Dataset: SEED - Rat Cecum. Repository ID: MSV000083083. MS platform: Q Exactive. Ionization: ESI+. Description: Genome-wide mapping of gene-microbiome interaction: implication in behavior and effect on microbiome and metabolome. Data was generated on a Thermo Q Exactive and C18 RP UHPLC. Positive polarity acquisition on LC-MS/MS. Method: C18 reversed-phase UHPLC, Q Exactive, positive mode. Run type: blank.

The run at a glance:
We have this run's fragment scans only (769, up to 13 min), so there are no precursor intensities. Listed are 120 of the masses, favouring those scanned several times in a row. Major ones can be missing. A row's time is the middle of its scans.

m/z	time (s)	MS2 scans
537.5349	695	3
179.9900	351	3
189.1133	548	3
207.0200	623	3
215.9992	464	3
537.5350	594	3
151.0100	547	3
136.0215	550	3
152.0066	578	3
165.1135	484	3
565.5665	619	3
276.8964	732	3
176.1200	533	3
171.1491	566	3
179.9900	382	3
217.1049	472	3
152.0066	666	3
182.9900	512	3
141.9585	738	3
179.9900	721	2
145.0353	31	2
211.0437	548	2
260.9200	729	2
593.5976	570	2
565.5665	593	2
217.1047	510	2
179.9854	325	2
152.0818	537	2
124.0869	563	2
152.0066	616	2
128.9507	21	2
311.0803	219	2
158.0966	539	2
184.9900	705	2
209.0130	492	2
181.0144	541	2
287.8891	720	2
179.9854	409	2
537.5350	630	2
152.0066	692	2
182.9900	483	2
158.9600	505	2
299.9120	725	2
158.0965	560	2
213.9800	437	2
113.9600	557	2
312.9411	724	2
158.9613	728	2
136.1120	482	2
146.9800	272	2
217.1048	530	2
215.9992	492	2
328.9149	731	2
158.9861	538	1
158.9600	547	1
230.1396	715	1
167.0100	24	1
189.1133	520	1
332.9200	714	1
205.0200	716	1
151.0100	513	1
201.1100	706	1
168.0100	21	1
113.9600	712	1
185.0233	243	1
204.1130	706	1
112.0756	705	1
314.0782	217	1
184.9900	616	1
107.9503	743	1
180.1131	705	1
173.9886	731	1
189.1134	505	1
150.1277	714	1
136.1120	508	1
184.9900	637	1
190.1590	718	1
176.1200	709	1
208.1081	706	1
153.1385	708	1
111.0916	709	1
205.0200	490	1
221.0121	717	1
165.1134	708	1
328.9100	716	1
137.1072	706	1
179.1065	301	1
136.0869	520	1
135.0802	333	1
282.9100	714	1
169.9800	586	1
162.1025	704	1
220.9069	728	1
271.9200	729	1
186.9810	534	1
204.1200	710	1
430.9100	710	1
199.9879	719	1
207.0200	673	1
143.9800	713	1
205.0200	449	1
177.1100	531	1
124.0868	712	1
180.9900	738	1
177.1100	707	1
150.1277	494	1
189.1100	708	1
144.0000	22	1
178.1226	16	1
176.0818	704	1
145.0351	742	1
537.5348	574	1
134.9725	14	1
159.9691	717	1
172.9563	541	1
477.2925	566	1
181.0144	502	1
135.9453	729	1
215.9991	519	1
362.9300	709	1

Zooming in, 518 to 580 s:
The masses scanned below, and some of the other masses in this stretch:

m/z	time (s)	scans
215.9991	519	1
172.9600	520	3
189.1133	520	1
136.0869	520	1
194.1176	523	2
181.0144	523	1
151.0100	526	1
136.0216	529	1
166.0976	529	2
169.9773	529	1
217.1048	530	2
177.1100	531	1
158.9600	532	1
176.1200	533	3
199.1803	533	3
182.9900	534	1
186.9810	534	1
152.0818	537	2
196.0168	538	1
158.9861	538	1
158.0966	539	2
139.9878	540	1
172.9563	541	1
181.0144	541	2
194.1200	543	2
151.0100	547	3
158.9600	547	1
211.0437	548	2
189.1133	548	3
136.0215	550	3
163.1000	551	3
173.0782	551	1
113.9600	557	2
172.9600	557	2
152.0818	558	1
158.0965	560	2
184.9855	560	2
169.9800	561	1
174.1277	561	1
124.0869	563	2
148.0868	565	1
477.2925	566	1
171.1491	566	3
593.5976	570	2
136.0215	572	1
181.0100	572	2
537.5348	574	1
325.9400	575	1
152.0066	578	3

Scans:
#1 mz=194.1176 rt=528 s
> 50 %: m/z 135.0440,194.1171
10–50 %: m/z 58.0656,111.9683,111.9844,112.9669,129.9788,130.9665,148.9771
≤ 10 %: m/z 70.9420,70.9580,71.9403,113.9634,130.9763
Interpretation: Likely formula C11H16NO2 ([M]+, ion C11H16NO2+).

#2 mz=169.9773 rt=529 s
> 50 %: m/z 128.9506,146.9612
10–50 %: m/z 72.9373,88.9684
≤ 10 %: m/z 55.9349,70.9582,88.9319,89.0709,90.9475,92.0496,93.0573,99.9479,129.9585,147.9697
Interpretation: Reads as inorganic or metal-containing ion. Confidence 0.80.

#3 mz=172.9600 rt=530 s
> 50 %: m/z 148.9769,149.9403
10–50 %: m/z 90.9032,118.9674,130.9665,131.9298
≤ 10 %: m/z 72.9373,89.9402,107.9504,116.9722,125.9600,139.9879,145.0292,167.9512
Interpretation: Reads as inorganic or metal-containing ion. Confidence 0.80.

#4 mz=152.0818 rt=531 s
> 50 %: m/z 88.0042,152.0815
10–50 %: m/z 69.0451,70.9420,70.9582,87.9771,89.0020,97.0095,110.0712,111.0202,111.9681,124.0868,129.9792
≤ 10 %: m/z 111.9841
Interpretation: Tentative composition C7H10N3O+.

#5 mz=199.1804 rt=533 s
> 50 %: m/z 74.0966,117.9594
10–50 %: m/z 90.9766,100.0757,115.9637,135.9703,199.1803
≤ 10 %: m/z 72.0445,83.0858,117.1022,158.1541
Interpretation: Likely formula C11H22N2O ([M+H]+, ion C11H23N2O+). Confidence 0.76. Class: Organic carbonic acids and derivatives.
Ranked candidates for C11H22N2O [M+H]+:
- 3-cyclohexyl-1,1-diethylurea, CCN(CC)C(=O)NC1CCCCC1: 0.49
- other: 0.51
Peaks:
- 72.0445 C3H6NO+
- 74.0966 C4H12N+
- 83.0858 C6H11+
- 100.0757 C5H10NO+
- 117.1022 C5H13N2O+
- 158.1541 C9H20NO+
- 199.1803 C11H23N2O+ (precursor)

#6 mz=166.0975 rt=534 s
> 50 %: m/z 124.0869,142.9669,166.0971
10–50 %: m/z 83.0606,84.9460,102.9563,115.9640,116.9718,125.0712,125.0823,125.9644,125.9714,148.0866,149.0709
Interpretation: Likely formula C8H11N3O ([M+H]+, ion C8H12N3O+).

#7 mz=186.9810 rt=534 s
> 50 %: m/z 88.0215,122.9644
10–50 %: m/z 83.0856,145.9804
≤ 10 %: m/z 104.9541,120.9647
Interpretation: Neutral losses: CH2O2 + H2O to 122.9644.

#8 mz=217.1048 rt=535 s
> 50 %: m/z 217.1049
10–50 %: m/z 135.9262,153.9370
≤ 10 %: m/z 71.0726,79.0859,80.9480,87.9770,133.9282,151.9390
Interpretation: Reads as inorganic or metal-containing ion. Confidence 0.80.

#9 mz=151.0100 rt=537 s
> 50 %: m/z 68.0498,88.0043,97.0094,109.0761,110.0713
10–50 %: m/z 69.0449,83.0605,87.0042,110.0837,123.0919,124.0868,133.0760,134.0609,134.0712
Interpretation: No annotation.

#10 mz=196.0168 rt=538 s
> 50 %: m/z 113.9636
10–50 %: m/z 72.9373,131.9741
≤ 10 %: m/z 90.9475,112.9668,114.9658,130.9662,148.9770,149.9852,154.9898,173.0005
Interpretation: Reads as inorganic or metal-containing ion. Confidence 0.80.

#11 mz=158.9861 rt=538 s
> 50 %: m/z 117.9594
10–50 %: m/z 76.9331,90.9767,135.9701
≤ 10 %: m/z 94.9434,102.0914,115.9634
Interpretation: Reads as inorganic or metal-containing ion. Confidence 0.80.

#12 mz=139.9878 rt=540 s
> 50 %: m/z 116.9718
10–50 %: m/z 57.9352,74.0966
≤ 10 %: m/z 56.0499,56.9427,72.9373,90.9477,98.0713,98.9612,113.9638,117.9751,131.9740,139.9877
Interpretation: Reads as nickel adduct ion (NiC4H6N2+). Confidence 0.60.

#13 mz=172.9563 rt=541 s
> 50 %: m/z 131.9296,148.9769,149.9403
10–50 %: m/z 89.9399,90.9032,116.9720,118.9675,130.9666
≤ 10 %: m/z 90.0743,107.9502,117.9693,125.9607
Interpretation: Reads as inorganic or metal-containing ion. Confidence 0.80.

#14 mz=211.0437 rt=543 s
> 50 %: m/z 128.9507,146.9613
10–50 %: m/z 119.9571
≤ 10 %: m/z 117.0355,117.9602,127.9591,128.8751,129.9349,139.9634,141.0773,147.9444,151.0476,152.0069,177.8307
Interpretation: Reads as inorganic or metal-containing ion. Confidence 0.80.

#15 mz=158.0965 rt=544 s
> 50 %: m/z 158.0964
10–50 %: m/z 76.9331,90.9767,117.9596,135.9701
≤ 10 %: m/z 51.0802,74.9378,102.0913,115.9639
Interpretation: Reads as inorganic or metal-containing ion. Confidence 0.80.

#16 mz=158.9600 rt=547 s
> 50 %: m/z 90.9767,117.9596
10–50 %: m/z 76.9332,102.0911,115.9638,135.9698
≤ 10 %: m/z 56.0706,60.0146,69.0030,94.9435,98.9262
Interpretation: Reads as inorganic or metal-containing ion. Confidence 0.80.

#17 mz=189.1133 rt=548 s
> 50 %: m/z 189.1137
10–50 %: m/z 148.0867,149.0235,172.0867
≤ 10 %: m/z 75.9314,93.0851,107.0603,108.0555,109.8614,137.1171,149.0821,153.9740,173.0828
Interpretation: Composition C10H13N4+; not identified further. Confidence 0.99.
Peaks:
- 107.0603 C6H7N2+
- 108.0555 C5H6N3+
- 148.0867 C8H10N3+
- 149.0821 C7H9N4+
- 172.0867 C10H10N3+
- 173.0828 C9H9N4+
- 189.1137 C10H13N4+ (precursor)

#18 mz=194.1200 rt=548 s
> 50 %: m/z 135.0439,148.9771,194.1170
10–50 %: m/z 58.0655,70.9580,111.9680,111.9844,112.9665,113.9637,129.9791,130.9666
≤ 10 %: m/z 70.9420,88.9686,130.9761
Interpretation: Likely formula C11H15NO2 ([M+H]+, ion C11H16NO2+). Much of the strong signal is not assigned to this ion.

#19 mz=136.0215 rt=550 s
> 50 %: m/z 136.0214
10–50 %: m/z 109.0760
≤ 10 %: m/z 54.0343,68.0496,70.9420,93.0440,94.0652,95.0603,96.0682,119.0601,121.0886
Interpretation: Tentative composition C7H6NS+.

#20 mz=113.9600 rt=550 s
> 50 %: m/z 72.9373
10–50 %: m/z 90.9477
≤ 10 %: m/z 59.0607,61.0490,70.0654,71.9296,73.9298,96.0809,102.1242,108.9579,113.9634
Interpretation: Reads as inorganic or metal-containing ion. Confidence 0.80.

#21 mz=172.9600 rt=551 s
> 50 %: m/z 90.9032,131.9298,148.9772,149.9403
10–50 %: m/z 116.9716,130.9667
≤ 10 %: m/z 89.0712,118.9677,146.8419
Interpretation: Reads as inorganic or metal-containing ion. Confidence 0.80.

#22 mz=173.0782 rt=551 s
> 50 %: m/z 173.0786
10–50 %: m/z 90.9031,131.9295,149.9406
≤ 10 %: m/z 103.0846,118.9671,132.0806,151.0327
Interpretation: Reads as inorganic or metal-containing ion. Confidence 0.80.

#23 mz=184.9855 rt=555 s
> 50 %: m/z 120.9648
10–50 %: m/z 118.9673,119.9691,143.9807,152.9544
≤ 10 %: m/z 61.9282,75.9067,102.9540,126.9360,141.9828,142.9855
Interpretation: Reads as inorganic or metal-containing ion. Confidence 0.80.

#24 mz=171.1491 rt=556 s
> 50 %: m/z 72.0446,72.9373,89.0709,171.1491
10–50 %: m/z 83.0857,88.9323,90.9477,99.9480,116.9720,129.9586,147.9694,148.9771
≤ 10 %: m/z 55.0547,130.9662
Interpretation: [M+H]+ of C9H18N2O; best candidate, uncertain: 3-Cyclohexyl-1,1-dimethylurea, CN(C)C(=O)NC1CCCCC1.

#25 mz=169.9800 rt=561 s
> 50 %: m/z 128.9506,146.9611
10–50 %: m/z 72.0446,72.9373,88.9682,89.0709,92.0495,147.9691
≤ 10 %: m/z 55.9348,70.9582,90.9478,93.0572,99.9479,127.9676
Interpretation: Reads as inorganic or metal-containing ion. Confidence 0.80.

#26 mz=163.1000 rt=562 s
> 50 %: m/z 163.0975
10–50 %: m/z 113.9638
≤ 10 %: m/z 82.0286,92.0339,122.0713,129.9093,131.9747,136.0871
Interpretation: No annotation.

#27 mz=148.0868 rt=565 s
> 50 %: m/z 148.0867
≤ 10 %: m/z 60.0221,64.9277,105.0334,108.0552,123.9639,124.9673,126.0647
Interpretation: Composition C8H10N3+; not identified further. A better scan would help confirm this.

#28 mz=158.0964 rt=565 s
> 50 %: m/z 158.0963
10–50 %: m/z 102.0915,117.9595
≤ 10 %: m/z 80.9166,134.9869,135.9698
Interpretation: Tentative composition C11H12N+.

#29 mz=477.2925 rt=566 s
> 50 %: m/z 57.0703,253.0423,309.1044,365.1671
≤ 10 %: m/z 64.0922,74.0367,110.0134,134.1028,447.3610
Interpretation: Tentative composition C28H43FO3P+. Confidence 0.62.
Ranked candidates for C28H42FO3P [M+H]+:
- CC(C)(C)c1ccc(OP(=O)(F)Oc2ccc(C(C)(C)C)cc2C(C)(C)C)c(C(C)(C)C)c1: 0.49
- other: 0.51
Peaks:
- 57.0703 C4H9+
- 309.1044 C16H19FO3P+
- 365.1671 C20H27FO3P+

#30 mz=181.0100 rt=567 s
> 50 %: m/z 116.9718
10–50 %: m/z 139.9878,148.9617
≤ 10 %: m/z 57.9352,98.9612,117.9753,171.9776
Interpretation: Reads as inorganic or metal-containing ion. Confidence 0.80.

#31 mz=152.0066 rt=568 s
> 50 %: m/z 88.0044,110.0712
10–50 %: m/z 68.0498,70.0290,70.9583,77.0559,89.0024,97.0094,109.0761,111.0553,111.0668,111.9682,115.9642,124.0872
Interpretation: Unknown.

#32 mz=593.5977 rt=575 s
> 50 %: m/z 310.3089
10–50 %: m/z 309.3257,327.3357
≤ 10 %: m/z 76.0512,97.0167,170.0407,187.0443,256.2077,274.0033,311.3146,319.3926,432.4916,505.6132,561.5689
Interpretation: Tentative composition C38H77N2O2+. The call may need more than this one scan. Confidence 0.76.
Ranked candidates for C38H76N2O2 [M+H]+:
- CCCCCCCCCCCCCCCCCC(=O)NCCNC(=O)CCCCCCCCCCCCCCCCC: 0.47
- other: 0.53
Peaks:
- 309.3257 C20H41N2+
- 310.3089 C20H40NO+
- 327.3357 C20H43N2O+
- 561.5689 C37H73N2O+

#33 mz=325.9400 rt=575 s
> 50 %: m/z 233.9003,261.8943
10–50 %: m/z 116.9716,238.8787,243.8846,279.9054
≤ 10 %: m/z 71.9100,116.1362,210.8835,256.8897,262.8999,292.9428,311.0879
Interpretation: Reads as inorganic or metal-containing ion. Confidence 0.80.

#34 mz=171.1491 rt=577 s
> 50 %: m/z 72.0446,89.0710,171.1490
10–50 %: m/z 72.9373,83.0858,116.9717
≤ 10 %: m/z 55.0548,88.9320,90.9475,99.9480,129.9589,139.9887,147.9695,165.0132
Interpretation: [M+H]+ of C9H18N2O; best candidate, uncertain: 3-Cyclohexyl-1,1-dimethylurea, CN(C)C(=O)NC1CCCCC1. Confidence 0.58.
Ranked candidates for C9H18N2O [M+H]+:
- 3-Cyclohexyl-1,1-dimethylurea, CN(C)C(=O)NC1CCCCC1: 0.58
- other: 0.42
Peaks:
- 55.0548 C4H7+
- 72.0446 C3H6NO+
- 83.0858 C6H11+
- 89.0710 C3H9N2O+
- 171.1490 C9H19N2O+ (precursor)

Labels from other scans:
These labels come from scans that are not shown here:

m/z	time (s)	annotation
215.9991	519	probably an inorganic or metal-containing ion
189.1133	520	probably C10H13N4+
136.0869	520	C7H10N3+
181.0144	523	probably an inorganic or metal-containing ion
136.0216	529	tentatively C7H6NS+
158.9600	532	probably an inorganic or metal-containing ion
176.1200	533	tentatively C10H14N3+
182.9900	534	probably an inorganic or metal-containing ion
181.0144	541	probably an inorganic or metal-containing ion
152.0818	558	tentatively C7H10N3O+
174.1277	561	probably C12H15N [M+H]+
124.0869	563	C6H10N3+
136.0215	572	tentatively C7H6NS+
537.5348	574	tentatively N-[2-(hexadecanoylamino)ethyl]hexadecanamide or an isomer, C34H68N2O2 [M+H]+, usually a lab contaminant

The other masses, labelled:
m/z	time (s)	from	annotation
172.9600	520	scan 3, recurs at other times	probably an inorganic or metal-containing ion (perhaps background, or a peak's tail)
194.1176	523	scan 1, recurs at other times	probably C11H16NO2 [M]+ (perhaps background, or a peak's tail)
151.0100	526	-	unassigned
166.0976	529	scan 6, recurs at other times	probably C8H11N3O [M+H]+ (perhaps background, or a peak's tail)
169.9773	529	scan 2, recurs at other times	probably an inorganic or metal-containing ion (perhaps background, or a peak's tail)
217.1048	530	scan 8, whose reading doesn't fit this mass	unassigned
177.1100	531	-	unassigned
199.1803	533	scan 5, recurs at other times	probably C11H22N2O [M+H]+ (perhaps background, or a peak's tail)
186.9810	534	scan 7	unassigned
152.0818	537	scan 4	tentatively C7H10N3O+
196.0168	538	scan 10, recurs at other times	probably an inorganic or metal-containing ion (perhaps background, or a peak's tail)
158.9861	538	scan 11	probably an inorganic or metal-containing ion
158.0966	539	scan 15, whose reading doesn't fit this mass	unassigned
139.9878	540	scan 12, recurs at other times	probably a nickel adduct ion (perhaps background, or a peak's tail)
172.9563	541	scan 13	probably an inorganic or metal-containing ion
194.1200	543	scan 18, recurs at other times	probably C11H15NO2 [M+H]+ (the spectrum may be mixed) (perhaps background, or a peak's tail)
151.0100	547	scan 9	unassigned
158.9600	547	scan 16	probably an inorganic or metal-containing ion
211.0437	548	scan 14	probably an inorganic or metal-containing ion
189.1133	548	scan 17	C10H13N4+
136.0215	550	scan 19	tentatively C7H6NS+
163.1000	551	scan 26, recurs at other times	unassigned (perhaps background, or a peak's tail)
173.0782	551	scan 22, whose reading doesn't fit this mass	unassigned
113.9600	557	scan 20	probably an inorganic or metal-containing ion
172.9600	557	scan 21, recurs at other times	probably an inorganic or metal-containing ion (perhaps background, or a peak's tail)
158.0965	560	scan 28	tentatively C11H12N+
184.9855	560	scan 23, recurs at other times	probably an inorganic or metal-containing ion (perhaps background, or a peak's tail)
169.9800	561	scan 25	probably an inorganic or metal-containing ion
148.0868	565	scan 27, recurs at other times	probably C8H10N3+ (perhaps background, or a peak's tail)
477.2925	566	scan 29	tentatively C28H43FO3P+
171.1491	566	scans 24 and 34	tentatively 3-Cyclohexyl-1,1-dimethylurea, C9H18N2O [M+H]+
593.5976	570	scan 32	tentatively C38H77N2O2+
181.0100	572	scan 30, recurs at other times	probably an inorganic or metal-containing ion (perhaps background, or a peak's tail)
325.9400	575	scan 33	probably an inorganic or metal-containing ion
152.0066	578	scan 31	unassigned